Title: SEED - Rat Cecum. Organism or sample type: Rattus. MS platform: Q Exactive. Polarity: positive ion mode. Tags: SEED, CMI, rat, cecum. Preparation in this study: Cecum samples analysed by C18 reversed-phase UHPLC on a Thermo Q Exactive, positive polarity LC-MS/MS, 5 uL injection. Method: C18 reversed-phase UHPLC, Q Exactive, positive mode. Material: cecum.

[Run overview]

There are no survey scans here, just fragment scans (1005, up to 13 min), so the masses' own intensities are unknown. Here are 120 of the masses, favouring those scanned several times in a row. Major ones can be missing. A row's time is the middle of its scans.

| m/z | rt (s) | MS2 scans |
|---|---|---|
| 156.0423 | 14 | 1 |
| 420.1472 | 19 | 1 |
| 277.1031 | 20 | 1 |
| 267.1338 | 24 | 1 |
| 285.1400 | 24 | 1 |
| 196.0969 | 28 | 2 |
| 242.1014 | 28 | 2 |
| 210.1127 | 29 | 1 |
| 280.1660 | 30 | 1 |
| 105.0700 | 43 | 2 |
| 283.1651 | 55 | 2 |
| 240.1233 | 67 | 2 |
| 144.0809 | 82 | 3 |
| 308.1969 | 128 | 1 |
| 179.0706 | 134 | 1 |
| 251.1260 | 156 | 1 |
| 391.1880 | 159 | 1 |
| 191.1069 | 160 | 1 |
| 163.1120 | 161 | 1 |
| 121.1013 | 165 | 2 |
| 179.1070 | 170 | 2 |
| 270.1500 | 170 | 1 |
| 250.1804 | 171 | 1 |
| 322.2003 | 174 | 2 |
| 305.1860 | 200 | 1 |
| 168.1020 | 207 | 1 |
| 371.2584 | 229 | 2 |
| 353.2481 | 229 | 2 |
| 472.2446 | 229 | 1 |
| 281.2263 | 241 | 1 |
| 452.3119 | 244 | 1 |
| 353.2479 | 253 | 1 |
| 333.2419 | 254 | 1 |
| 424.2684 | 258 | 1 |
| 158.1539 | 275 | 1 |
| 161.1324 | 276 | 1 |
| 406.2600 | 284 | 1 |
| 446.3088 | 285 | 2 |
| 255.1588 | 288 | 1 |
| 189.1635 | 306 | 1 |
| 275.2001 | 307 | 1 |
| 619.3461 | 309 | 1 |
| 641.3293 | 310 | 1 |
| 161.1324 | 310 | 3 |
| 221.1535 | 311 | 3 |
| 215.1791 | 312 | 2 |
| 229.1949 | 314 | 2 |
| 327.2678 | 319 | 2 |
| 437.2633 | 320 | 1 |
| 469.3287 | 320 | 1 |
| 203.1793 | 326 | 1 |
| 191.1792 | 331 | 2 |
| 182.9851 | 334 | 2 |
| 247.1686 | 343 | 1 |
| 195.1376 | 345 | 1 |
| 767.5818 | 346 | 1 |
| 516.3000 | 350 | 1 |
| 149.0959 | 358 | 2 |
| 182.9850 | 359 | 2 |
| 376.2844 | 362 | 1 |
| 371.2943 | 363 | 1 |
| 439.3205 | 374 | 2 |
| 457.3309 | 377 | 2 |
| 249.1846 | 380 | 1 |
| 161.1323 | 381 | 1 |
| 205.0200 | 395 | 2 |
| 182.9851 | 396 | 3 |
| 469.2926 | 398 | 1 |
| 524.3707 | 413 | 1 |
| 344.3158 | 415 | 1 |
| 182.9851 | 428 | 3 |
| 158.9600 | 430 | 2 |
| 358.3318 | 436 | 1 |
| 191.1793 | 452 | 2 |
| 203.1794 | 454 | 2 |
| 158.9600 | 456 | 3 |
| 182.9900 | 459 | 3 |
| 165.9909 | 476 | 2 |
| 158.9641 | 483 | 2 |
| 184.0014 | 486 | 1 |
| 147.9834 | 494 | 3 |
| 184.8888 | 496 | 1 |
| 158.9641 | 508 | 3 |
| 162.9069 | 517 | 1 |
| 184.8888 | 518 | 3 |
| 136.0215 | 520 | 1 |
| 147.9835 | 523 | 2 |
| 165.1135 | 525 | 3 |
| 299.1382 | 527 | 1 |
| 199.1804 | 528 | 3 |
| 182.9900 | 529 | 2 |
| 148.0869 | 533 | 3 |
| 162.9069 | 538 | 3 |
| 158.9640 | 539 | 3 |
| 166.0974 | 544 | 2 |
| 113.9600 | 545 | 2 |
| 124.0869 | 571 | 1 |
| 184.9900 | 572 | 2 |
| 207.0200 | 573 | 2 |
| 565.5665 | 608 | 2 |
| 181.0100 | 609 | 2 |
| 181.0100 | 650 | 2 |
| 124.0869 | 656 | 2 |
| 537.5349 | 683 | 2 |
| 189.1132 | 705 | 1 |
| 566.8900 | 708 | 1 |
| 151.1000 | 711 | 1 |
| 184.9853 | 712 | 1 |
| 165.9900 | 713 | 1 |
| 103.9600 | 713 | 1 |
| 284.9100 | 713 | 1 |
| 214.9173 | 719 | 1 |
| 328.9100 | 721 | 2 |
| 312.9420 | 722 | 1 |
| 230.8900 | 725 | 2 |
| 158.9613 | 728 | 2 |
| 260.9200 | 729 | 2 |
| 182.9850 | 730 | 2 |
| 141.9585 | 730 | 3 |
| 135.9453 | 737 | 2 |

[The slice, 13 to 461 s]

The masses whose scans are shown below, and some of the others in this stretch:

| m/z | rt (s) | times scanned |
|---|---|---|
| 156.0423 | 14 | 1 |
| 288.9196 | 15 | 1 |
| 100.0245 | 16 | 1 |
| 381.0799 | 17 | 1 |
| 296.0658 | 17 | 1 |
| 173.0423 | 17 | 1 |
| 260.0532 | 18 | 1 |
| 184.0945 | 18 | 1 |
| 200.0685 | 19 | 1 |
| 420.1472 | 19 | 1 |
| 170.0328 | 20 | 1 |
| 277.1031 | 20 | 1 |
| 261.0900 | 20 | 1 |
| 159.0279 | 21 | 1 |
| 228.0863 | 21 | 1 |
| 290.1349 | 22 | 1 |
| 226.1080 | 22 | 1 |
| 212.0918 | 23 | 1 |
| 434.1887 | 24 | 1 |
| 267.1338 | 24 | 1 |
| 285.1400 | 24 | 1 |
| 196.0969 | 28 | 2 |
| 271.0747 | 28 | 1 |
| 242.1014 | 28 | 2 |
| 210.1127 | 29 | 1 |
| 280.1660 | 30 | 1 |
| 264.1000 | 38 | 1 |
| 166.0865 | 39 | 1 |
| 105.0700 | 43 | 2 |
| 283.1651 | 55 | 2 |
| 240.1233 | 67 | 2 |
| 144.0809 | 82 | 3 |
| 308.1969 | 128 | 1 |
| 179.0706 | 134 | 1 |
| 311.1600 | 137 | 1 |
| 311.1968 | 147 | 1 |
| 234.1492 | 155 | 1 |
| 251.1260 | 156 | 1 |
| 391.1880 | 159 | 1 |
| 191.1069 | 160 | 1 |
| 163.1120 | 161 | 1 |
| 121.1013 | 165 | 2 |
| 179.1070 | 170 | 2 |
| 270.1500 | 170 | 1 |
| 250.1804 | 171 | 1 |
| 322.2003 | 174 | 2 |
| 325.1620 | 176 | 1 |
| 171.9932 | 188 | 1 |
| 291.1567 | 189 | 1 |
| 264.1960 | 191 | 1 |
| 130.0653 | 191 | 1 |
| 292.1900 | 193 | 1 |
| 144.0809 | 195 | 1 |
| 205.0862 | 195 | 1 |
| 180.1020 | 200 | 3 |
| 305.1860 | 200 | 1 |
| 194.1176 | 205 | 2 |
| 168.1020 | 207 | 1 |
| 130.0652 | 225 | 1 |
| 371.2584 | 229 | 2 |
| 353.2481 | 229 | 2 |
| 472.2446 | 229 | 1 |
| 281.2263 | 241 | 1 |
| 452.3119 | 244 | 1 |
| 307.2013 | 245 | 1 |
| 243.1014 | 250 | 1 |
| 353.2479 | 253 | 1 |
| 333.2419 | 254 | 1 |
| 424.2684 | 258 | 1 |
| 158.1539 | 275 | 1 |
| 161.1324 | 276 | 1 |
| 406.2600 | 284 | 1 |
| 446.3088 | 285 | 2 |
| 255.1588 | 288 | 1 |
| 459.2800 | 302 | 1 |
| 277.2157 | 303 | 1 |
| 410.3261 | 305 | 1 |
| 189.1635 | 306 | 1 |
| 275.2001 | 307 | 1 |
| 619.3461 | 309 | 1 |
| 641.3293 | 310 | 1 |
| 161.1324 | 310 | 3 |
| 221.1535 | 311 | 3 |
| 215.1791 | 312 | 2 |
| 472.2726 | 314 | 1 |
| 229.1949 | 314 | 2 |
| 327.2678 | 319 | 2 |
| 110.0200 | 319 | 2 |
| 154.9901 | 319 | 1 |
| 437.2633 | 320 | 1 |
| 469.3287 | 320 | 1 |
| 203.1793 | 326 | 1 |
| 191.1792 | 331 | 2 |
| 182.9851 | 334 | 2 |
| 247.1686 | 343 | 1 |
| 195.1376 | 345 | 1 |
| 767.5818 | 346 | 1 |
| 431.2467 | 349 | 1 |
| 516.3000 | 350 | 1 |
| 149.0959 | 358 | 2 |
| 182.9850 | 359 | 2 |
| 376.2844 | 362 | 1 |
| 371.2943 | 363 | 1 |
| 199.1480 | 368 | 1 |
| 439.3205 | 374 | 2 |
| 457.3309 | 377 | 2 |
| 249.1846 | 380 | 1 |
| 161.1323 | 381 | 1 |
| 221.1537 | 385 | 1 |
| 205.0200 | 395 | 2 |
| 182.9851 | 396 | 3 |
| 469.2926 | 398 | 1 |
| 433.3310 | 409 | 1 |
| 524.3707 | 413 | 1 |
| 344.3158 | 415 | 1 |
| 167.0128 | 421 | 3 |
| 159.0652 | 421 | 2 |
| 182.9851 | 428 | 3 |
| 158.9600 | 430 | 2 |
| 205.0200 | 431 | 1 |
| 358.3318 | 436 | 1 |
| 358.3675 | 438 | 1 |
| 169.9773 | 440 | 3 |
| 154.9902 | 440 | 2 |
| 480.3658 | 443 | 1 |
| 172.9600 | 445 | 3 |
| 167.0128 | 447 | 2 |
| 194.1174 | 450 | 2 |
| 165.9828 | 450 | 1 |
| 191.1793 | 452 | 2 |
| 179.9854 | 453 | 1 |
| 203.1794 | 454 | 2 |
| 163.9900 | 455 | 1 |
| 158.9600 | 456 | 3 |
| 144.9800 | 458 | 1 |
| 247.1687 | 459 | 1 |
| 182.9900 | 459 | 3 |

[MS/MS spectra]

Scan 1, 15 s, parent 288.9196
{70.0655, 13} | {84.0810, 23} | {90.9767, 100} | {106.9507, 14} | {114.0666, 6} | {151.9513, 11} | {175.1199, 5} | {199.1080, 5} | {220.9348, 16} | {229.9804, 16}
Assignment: Likely inorganic or metal-containing ion. A better scan would help confirm this.

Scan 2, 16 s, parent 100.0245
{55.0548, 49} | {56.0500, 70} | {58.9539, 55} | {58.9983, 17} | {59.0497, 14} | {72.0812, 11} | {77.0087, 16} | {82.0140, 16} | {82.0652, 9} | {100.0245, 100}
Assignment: Likely magnesium adduct ion: MgC2H6NO2+.

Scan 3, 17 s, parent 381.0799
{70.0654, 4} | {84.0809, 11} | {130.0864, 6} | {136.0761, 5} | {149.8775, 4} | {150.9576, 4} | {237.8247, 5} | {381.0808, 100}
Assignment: Likely inorganic or metal-containing ion. A better scan would help confirm this.

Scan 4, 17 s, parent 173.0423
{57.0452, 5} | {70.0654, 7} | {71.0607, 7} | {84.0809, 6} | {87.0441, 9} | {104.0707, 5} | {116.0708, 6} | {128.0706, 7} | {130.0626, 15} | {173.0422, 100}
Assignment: Fragments with one fitting formula: 87.0441 C4H7O2+, 57.0452 C2H5N2+. Formula: undetermined. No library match.

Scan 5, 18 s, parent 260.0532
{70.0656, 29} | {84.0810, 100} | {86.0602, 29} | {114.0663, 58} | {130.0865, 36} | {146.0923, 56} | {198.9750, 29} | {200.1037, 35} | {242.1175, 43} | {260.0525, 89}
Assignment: Tentative composition C11H11NNaO5+. This ion alone may not settle the call.

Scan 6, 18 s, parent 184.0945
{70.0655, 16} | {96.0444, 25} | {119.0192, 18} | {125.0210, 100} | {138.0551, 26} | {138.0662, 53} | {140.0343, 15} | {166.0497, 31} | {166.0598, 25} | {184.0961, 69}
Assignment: Losses from the precursor: C3H9N to 125.0210. Fragments with one fitting formula: 138.0662 C6H8N3O+, 138.0551 C7H8NO2+, 70.0655 C4H8N+. Formula: undetermined. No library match.

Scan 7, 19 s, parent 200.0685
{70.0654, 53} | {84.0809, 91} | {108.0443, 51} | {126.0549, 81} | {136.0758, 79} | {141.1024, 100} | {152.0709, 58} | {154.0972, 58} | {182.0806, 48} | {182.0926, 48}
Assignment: Tentative composition C7H15KNO3+. This ion alone may not settle the call.

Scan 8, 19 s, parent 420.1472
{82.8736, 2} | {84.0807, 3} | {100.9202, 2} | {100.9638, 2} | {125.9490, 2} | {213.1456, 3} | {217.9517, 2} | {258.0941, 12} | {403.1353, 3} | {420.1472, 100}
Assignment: Tentative composition C15H27NNaO11+. A better scan would help confirm this.
Candidates for C15H27NO11 [M+Na]+, with the chance of each:
COC1OC(CO)C(O)C(OC2OC(CO)C(O)C(O)C2O)C1NC(C)=O, p=12%
beta-Galp-(1->4)-GlcpNAc-OMe, COC1OC(CO)C(OC2OC(CO)C(O)C(O)C2O)C(O)C1NC(C)=O, p=8%
COCC1OC(O)C(NC(C)=O)C(OC2OC(CO)C(O)C(O)C2O)C1O, p=5%
C=C(N)COCC1OC(OC2(CO)OC(CO)C(O)C2O)C(O)C(O)C1O, p=4%
not listed, p=71%
Fragment ions:
84.0807 C5H10N+
213.1456 C10H22NaO3+
258.0941 C9H17NNaO6+ (C6H10O5 lost)
420.1472 precursor

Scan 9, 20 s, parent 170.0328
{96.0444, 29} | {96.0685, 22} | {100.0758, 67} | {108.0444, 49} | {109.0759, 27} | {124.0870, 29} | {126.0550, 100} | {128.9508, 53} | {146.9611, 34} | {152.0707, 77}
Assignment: Likely inorganic or metal-containing ion. A better scan would help confirm this.

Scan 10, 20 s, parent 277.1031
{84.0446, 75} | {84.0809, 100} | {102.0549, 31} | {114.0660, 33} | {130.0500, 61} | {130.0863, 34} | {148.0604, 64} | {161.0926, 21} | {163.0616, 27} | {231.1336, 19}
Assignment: [M+H]+ of C10H16N2O7; best candidate, uncertain: .gamma.-Glutamyl-L-glutamic Acid, NC(CCC(=O)NC(CCC(=O)O)C(=O)O)C(=O)O.
Candidates for C10H16N2O7 [M+H]+, with the chance of each:
.gamma.-Glutamyl-L-glutamic Acid, NC(CCC(=O)NC(CCC(=O)O)C(=O)O)C(=O)O, p=54%
Glu-glu, NC(CCC(=O)O)C(=O)NC(CCC(=O)O)C(=O)O, p=9%
not listed, p=37%
Fragment ions:
84.0446 C4H6NO+ (C6H11NO6 lost)
84.0809 C5H10N+ (C5H7NO7 lost)
102.0549 C4H8NO2+ (C6H9NO5 lost)
130.0500 C5H8NO3+ (C5H9NO4 lost)
130.0863 C6H12NO2+ (C4H5NO5 lost)
148.0604 C5H10NO4+ (C5H7NO3 lost)
161.0926 C6H13N2O3+ (C4H4O4 lost)

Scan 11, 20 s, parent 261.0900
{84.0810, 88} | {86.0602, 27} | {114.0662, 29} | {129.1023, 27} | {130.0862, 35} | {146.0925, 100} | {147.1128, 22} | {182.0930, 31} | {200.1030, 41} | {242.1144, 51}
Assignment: Tentative composition C10H17N2O4S+. This spectrum alone may not be enough to confirm it.
Fragment ions:
84.0810 C5H10N+ (C5H7NO4S lost)
86.0602 C4H8NO+ (C6H9NO3S lost)
129.1023 C6H13N2O+ (C4H4O3S lost)
130.0862 C6H12NO2+ (C4H5NO2S lost)
147.1128 C6H15N2O2+ (C4H2O2S lost)
182.0930 C10H14O3+•

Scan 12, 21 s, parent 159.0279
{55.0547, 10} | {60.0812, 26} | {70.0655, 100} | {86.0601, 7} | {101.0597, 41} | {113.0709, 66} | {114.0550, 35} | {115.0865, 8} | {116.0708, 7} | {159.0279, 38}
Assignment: Fragments with one fitting formula: 55.0547 C4H7+. Formula: undetermined. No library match.

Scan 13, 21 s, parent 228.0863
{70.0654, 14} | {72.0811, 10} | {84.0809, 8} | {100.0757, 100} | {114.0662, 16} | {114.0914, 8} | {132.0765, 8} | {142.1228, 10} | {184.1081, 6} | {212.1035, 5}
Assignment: Tentative composition C10H14NO5+. This spectrum alone may not be enough to confirm it.
Fragment ions:
70.0654 C4H8N+ (C6H6O5 lost)
72.0811 C4H10N+ (C6H4O5 lost)
84.0809 C5H10N+ (C5H4O5 lost)
100.0757 C5H10NO+ (C5H4O4 lost)
114.0914 C6H12NO+ (C4H2O4 lost)

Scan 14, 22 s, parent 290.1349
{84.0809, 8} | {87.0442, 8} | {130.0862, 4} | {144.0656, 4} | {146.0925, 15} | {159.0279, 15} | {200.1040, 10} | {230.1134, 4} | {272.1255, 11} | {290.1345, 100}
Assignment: Tentative composition C11H20N3O6+. A better scan would help confirm this.
Fragment ions:
84.0809 C5H10N+
87.0442 C4H7O2+
130.0862 C6H12NO2+ (C5H8N2O4 lost)
144.0656 C6H10NO3+ (C5H10N2O3 lost)
146.0925 C5H12N3O2+ (C6H8O4 lost)
230.1134 C9H16N3O4+ (C2H4O2 lost)
290.1345 precursor

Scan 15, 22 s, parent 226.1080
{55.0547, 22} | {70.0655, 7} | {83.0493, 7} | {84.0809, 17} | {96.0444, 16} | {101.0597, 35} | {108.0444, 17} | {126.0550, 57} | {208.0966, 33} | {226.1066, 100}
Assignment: C11H16NO4+; most likely C11H15NO4 as [M+H]+. No structure assigned.
Fragment ions:
55.0547 C4H7+ (C7H9NO4 lost)
70.0655 C4H8N+ (C7H8O4 lost)
83.0493 C5H7O+ (C6H9NO3 lost)
84.0809 C5H10N+ (C6H6O4 lost)
96.0444 C5H6NO+ (C6H10O3 lost)
101.0597 C5H9O2+ (C6H7NO2 lost)
108.0444 C6H6NO+ (C5H10O3 lost)
126.0550 C6H8NO2+ (C5H8O2 lost)
208.0966 C11H14NO3+ (H2O lost)
226.1066 precursor

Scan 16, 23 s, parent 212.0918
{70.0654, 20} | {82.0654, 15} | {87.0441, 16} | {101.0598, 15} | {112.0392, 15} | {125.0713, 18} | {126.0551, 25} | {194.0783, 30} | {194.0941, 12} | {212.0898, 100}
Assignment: Fragments with one fitting formula: 126.0551 C6H8NO2+, 112.0392 C5H6NO2+, 101.0598 C5H9O2+, 87.0441 C4H7O2+, 82.0654 C5H8N+, 70.0654 C4H8N+. Formula: undetermined. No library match.

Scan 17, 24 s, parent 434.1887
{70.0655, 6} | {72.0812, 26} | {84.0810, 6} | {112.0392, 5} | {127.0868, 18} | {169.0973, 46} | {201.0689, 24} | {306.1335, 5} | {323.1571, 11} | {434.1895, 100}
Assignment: C17H32N5O4S2+; most likely C17H31N5O4S2 as [M+H]+. No structure assigned. Class: Carboxylic acids and derivatives.
Fragment ions:
70.0655 C4H8N+
72.0812 C4H10N+
84.0810 C5H10N+
112.0392 C5H6NO2+
127.0868 C6H11N2O+
169.0973 C8H13N2O2+
201.0689 C8H13N2O2S+
323.1571 C12H27N4O2S2+ (C5H5NO2 lost)
434.1895 precursor

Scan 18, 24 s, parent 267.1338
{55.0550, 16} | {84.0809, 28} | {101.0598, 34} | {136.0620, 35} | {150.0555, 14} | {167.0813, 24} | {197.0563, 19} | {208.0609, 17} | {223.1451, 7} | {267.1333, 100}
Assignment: Composition C13H19N2O4+; not identified further. This ion alone may not settle the call.
Fragment ions:
55.0550 C4H7+
84.0809 C5H10N+ (C8H9NO4 lost)
101.0598 C5H9O2+ (C8H10N2O2 lost)
150.0555 C8H8NO2+ (C5H11NO2 lost)
167.0813 C8H11N2O2+ (C5H8O2 lost)
197.0563 C8H9N2O4+ (C5H10 lost)
208.0609 C10H10NO4+ (C3H9N lost)
223.1451 C12H19N2O2+ (CO2 lost)
267.1333 precursor

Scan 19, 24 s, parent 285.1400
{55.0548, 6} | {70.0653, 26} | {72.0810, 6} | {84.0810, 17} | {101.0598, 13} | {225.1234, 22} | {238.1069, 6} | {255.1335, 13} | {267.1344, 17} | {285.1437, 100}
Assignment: Fragments with one fitting formula: 84.0810 C5H10N+, 72.0810 C4H10N+, 70.0653 C4H8N+, 55.0548 C4H7+. Formula: undetermined. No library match.

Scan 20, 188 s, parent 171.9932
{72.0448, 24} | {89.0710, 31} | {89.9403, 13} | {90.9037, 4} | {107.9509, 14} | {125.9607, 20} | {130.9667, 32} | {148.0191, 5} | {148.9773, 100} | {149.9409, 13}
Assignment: Likely inorganic or metal-containing ion.

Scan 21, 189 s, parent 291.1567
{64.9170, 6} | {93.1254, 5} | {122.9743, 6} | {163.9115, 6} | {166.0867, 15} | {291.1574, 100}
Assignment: Tentative composition C15H24NaO4+. A better scan would help confirm this.

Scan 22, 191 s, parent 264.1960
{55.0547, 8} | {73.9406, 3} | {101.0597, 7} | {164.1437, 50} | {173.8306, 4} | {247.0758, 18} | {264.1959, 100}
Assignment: Tentative composition C16H26NO2+.
Fragment ions:
55.0547 C4H7+
101.0597 C5H9O2+ (C11H17N lost)
164.1437 C11H18N+ (C5H8O2 lost)
264.1959 precursor

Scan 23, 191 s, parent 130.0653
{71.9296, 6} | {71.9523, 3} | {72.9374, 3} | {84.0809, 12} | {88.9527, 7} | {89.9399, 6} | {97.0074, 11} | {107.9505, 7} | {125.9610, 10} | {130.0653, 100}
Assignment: Tentative composition C9H8N+. This ion alone may not settle the call.

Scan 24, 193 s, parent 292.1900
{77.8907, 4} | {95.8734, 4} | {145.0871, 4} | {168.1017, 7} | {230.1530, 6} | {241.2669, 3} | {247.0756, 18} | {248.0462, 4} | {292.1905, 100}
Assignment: Tentative composition C17H26NO3+. A better scan would help confirm this.

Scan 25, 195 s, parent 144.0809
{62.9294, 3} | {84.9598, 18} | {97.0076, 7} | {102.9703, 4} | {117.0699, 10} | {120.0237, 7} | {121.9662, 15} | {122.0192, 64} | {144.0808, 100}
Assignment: Tentative composition C10H10N+. Possibly formed in the source.

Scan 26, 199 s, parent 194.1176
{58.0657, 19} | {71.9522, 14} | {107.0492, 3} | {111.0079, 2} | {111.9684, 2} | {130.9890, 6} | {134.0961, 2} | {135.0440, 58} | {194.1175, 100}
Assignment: C11H16NO2+; most likely C11H16NO2 as [M]+. No structure assigned.
Candidates for C11H16NO2 [M]+, with the chance of each:
(4-carboxyphenyl)methyl-trimethylazanium, C[N+](C)(C)Cc1ccc(C(=O)O)cc1, p=48%
(3-carboxyphenyl)methyl-trimethylazanium, C[N+](C)(C)Cc1cccc(C(=O)O)c1, p=3%
not listed, p=49%
Fragment ions:
58.0657 C3H8N+ (C8H8O2 lost)
107.0492 C7H7O+ (C4H9NO lost)
135.0440 C8H7O2+ (C3H9N lost)
194.1175 precursor

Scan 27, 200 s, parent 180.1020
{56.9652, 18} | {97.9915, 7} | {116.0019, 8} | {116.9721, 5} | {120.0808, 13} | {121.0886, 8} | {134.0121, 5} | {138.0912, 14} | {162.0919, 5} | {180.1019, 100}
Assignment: Composition C10H14NO2+; not identified further.
Fragment ions:
120.0808 C8H10N+ (C2H4O2 lost)
121.0886 C8H11N+•
138.0912 C8H12NO+ (C2H2O lost)
162.0919 C10H12NO+ (H2O lost)
180.1019 precursor

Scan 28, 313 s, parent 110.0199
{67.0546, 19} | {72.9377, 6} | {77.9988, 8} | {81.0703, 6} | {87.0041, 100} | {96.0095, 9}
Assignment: Likely inorganic or metal-containing ion. A better scan would help confirm this.

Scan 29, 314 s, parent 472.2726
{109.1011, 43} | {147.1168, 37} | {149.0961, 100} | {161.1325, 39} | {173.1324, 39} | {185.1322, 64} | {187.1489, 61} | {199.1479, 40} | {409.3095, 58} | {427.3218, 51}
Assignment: Tentative formulas, best first: C24H42NO6S+ 0.52. Assuming C24H42NO6S+: peaks explained: 199.1479 C15H19+, 187.1489 C14H19+, 185.1322 C14H17+, 173.1324 C13H17+, 161.1325 C12H17+, 149.0961 C10H13O+, 147.1168 C11H15+, 109.1011 C8H13+. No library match. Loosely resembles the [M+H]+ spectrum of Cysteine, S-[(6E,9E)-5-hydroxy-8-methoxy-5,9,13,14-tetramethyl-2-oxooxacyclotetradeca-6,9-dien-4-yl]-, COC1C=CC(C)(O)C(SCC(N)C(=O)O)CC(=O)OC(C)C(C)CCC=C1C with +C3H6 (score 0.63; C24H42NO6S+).

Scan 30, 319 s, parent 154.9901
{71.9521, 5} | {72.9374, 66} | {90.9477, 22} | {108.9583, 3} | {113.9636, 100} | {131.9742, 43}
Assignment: Likely inorganic or metal-containing ion.

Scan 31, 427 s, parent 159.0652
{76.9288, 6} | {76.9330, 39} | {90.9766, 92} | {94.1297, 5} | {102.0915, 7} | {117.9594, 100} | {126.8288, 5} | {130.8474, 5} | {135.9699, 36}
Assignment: Likely inorganic or metal-containing ion.

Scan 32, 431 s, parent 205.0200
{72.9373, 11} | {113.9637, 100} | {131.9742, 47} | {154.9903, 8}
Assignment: Likely inorganic or metal-containing ion.

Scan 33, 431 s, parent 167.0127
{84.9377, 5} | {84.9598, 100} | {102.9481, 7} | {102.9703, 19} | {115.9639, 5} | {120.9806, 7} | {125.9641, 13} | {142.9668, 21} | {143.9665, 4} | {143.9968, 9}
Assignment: Likely inorganic or metal-containing ion.

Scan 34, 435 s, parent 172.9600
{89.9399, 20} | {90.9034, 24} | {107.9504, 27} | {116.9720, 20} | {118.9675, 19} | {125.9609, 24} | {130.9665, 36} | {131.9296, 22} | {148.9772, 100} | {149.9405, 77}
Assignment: Likely inorganic or metal-containing ion.

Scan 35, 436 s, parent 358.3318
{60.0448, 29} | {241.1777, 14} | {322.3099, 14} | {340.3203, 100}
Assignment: Likely the lipid Cer 21:0;O2 (C21H43NO3, [M+H]+).
Fragment ions:
60.0448 C2H6NO+
322.3099 C21H40NO+ (2 H2O lost)
340.3203 C21H42NO2+ (H2O lost)

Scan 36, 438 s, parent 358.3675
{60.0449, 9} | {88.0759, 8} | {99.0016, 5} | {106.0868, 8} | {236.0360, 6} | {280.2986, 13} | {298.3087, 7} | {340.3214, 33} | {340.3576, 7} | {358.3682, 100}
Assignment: Tentative composition C22H48NO2+. A better scan would help confirm this.

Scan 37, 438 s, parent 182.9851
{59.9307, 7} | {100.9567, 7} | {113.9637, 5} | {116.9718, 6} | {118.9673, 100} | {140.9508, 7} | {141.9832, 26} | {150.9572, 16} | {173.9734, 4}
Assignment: Likely inorganic or metal-containing ion.

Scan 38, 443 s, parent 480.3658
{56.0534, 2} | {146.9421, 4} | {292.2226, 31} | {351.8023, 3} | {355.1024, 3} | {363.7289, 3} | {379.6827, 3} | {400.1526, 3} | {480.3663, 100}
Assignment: Composition C26H51NNaO5+; not identified further. A better scan would help confirm this.

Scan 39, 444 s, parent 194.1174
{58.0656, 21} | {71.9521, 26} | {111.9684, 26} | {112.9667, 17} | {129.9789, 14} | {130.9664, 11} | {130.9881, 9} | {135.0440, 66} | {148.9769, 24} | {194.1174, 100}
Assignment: C11H16NO2+; most likely C11H16NO2 as [M]+. No structure assigned.

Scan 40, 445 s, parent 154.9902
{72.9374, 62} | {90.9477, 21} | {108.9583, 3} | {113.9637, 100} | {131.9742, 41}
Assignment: Likely inorganic or metal-containing ion.

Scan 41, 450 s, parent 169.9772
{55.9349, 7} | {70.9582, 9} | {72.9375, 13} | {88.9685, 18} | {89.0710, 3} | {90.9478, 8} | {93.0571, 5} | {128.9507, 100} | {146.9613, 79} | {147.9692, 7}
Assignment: Likely inorganic or metal-containing ion.

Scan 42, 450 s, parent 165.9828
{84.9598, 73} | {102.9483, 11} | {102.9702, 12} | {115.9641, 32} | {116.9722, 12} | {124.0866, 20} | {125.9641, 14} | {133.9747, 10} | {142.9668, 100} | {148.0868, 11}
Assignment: Likely inorganic or metal-containing ion.

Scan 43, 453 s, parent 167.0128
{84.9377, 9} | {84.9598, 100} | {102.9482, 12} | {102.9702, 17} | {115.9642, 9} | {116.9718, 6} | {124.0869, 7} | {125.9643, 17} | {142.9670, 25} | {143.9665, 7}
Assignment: Likely inorganic or metal-containing ion.

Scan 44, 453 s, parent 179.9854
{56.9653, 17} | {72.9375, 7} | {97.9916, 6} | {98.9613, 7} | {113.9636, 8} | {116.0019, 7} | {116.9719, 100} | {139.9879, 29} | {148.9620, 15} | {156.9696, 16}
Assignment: Likely iron adduct ion: FeC5H6N3O+.

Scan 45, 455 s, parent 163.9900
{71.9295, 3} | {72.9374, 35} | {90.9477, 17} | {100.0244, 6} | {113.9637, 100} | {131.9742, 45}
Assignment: Likely inorganic or metal-containing ion.

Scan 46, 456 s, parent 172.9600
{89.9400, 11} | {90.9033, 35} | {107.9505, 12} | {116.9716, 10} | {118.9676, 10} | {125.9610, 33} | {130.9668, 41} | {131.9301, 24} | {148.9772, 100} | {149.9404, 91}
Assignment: Likely inorganic or metal-containing ion.

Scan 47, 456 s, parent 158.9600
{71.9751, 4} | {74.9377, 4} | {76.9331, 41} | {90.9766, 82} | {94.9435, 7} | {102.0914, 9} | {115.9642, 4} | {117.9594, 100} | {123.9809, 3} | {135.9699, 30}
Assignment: Likely inorganic or metal-containing ion.

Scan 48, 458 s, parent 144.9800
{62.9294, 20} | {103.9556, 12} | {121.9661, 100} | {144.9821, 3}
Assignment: Likely inorganic or metal-containing ion. A better scan would help confirm this.

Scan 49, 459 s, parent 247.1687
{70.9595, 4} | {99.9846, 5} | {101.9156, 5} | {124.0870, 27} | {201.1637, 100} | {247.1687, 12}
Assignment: C16H23O2+; most likely C16H22O2 as [M+H]+. No structure assigned.
Candidates for C16H22O2 [M+H]+, with the chance of each:
2-[4-[(1R,2R)-2-methylcyclohexyl]phenyl]propanoic acid, CC(C(=O)O)c1ccc(C2CCCCC2C)cc1, p=22%
CC1CC2CC1C1C2C2CC1C1(CCOC1=O)C2, p=5%
not listed, p=73%
Fragment ions:
201.1637 C15H21+ (CH2O2 lost)
247.1687 precursor

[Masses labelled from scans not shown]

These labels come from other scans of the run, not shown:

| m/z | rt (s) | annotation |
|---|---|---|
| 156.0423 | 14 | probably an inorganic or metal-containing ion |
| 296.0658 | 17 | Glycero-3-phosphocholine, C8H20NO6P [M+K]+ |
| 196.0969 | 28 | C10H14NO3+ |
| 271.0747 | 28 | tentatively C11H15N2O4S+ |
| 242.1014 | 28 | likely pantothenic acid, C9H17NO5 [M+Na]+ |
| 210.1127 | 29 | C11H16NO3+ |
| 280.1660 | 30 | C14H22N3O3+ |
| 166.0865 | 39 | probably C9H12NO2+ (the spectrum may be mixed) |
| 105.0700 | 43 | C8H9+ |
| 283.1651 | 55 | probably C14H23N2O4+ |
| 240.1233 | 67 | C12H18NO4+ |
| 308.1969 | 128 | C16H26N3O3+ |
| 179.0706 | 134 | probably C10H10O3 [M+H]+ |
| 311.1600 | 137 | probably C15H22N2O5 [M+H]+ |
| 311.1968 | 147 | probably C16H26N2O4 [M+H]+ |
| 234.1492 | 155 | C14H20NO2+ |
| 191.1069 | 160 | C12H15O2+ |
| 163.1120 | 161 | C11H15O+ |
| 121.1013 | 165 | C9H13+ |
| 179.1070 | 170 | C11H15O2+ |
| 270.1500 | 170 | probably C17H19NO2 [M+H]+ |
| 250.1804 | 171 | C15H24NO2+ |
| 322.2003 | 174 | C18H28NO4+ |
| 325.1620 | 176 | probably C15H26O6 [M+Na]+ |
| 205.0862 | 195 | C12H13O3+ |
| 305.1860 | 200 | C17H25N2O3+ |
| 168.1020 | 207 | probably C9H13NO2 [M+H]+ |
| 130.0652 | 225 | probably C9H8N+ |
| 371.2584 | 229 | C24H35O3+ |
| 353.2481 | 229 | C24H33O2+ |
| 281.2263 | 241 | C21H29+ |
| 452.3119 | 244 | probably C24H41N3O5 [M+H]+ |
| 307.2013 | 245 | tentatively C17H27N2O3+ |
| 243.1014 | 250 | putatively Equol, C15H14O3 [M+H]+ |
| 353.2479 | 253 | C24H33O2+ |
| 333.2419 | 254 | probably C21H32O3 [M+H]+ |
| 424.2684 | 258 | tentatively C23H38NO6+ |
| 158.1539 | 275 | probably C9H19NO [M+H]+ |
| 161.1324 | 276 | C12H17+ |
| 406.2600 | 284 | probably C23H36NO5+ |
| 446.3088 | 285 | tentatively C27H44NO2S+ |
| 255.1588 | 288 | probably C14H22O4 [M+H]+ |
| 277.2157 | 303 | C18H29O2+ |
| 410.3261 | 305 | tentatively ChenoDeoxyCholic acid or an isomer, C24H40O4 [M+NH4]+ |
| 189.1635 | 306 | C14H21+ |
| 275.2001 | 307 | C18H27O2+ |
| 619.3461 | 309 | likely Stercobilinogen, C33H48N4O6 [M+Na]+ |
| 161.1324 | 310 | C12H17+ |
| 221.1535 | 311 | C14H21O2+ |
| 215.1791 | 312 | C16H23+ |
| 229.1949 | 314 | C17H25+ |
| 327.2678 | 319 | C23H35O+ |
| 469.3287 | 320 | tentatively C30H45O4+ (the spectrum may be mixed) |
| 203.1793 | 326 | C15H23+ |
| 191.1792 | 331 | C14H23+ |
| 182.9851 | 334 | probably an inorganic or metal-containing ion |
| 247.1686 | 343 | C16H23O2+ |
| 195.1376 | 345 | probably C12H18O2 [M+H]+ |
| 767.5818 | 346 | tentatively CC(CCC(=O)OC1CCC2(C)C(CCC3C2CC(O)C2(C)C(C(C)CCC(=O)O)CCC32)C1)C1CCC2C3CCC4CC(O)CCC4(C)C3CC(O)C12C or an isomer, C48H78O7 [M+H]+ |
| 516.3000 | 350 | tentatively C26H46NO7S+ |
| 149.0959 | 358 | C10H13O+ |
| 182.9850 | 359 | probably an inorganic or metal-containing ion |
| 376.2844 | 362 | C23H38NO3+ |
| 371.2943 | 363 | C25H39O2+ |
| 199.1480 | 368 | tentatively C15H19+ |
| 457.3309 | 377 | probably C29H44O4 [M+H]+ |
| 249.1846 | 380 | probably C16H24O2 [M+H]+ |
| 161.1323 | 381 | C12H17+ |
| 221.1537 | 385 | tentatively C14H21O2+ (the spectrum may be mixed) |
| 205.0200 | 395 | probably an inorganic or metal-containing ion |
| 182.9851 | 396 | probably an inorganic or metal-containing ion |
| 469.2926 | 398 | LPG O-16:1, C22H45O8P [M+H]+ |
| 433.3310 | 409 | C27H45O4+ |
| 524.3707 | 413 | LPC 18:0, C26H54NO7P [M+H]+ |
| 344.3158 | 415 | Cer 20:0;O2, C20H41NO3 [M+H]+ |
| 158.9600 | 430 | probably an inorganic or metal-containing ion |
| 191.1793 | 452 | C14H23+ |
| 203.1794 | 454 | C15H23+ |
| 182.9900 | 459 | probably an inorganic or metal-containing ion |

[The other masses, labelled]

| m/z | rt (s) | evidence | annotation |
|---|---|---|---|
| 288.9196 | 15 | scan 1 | probably an inorganic or metal-containing ion |
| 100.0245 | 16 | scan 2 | probably a magnesium adduct ion |
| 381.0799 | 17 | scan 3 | probably an inorganic or metal-containing ion |
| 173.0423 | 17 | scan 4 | unlabelled |
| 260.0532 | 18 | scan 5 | tentatively C11H11NNaO5+ |
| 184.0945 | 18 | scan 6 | unlabelled |
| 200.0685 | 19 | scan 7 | tentatively C7H15KNO3+ |
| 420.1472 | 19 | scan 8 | tentatively C15H27NNaO11+ |
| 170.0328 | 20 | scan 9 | probably an inorganic or metal-containing ion |
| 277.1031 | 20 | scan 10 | tentatively .gamma.-Glutamyl-L-glutamic Acid, C10H16N2O7 [M+H]+ |
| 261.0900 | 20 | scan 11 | tentatively C10H17N2O4S+ |
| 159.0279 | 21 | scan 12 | unlabelled |
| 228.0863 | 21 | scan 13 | tentatively C10H14NO5+ |
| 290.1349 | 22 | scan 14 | tentatively C11H20N3O6+ |
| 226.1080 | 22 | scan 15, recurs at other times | probably C11H15NO4 [M+H]+ (perhaps background, or a peak's tail) |
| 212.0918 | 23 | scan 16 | unlabelled |
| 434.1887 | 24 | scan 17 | probably C17H31N5O4S2 [M+H]+ |
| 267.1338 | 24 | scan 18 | probably C13H19N2O4+ |
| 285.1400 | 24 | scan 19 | unlabelled |
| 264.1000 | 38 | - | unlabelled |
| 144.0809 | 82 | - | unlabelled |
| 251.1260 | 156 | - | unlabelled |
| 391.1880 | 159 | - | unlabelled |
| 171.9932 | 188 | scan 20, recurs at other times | probably an inorganic or metal-containing ion (perhaps background, or a peak's tail) |
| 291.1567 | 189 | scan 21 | tentatively C15H24NaO4+ |
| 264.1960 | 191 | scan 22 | tentatively C16H26NO2+ |
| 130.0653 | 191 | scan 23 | tentatively C9H8N+ |
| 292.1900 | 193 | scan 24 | tentatively C17H26NO3+ |
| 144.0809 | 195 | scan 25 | tentatively C10H10N+ |
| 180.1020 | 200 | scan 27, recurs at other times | C10H14NO2+ (perhaps background, or a peak's tail) |
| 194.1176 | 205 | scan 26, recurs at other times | probably C11H16NO2 [M]+ (perhaps background, or a peak's tail) |
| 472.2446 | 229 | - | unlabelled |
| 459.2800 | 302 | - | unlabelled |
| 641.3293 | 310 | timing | probably [M+2Na-H]+ of the molecule that gives 619.3461 (likely Stercobilinogen) |
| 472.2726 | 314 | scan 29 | unlabelled |
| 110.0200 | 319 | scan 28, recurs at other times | probably an inorganic or metal-containing ion (perhaps background, or a peak's tail) |
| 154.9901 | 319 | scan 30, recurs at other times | probably an inorganic or metal-containing ion (perhaps background, or a peak's tail) |
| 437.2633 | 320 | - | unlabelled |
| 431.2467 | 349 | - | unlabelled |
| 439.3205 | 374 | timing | probably [M+H-H2O]+ of the molecule that gives 457.3309 (C29H44O4) |
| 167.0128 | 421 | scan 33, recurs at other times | probably an inorganic or metal-containing ion (perhaps background, or a peak's tail) |
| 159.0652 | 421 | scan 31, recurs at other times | probably an inorganic or metal-containing ion (perhaps background, or a peak's tail) |
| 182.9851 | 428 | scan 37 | probably an inorganic or metal-containing ion |
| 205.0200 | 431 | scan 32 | probably an inorganic or metal-containing ion |
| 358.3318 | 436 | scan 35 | likely Cer 21:0;O2, C21H43NO3 [M+H]+ |
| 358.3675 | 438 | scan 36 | tentatively C22H48NO2+ |
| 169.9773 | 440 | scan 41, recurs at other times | probably an inorganic or metal-containing ion (perhaps background, or a peak's tail) |
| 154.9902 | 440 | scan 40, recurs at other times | probably an inorganic or metal-containing ion (perhaps background, or a peak's tail) |
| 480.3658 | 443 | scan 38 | probably C26H51NNaO5+ |
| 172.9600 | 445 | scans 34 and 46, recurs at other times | probably an inorganic or metal-containing ion (perhaps background, or a peak's tail) |
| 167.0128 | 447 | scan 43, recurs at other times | probably an inorganic or metal-containing ion (perhaps background, or a peak's tail) |
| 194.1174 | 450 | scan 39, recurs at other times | probably C11H16NO2 [M]+ (perhaps background, or a peak's tail) |
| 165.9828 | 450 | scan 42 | probably an inorganic or metal-containing ion |
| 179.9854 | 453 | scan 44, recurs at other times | probably an iron adduct ion (perhaps background, or a peak's tail) |
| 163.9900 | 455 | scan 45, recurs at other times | probably an inorganic or metal-containing ion (perhaps background, or a peak's tail) |
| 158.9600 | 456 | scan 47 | probably an inorganic or metal-containing ion |
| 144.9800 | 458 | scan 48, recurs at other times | probably an inorganic or metal-containing ion (perhaps background, or a peak's tail) |
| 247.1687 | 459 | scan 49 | probably C16H22O2 [M+H]+ |

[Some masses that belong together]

- At 309 s, 2 masses probably come from one molecule, likely Stercobilinogen (C33H48N4O6): 619.3461 [M+Na]+ and 641.3293 [M+2Na-H]+.
- At 377 s, 2 masses probably come from one molecule, C29H44O4: 457.3309 [M+H]+ and 439.3205 [M+H-H2O]+.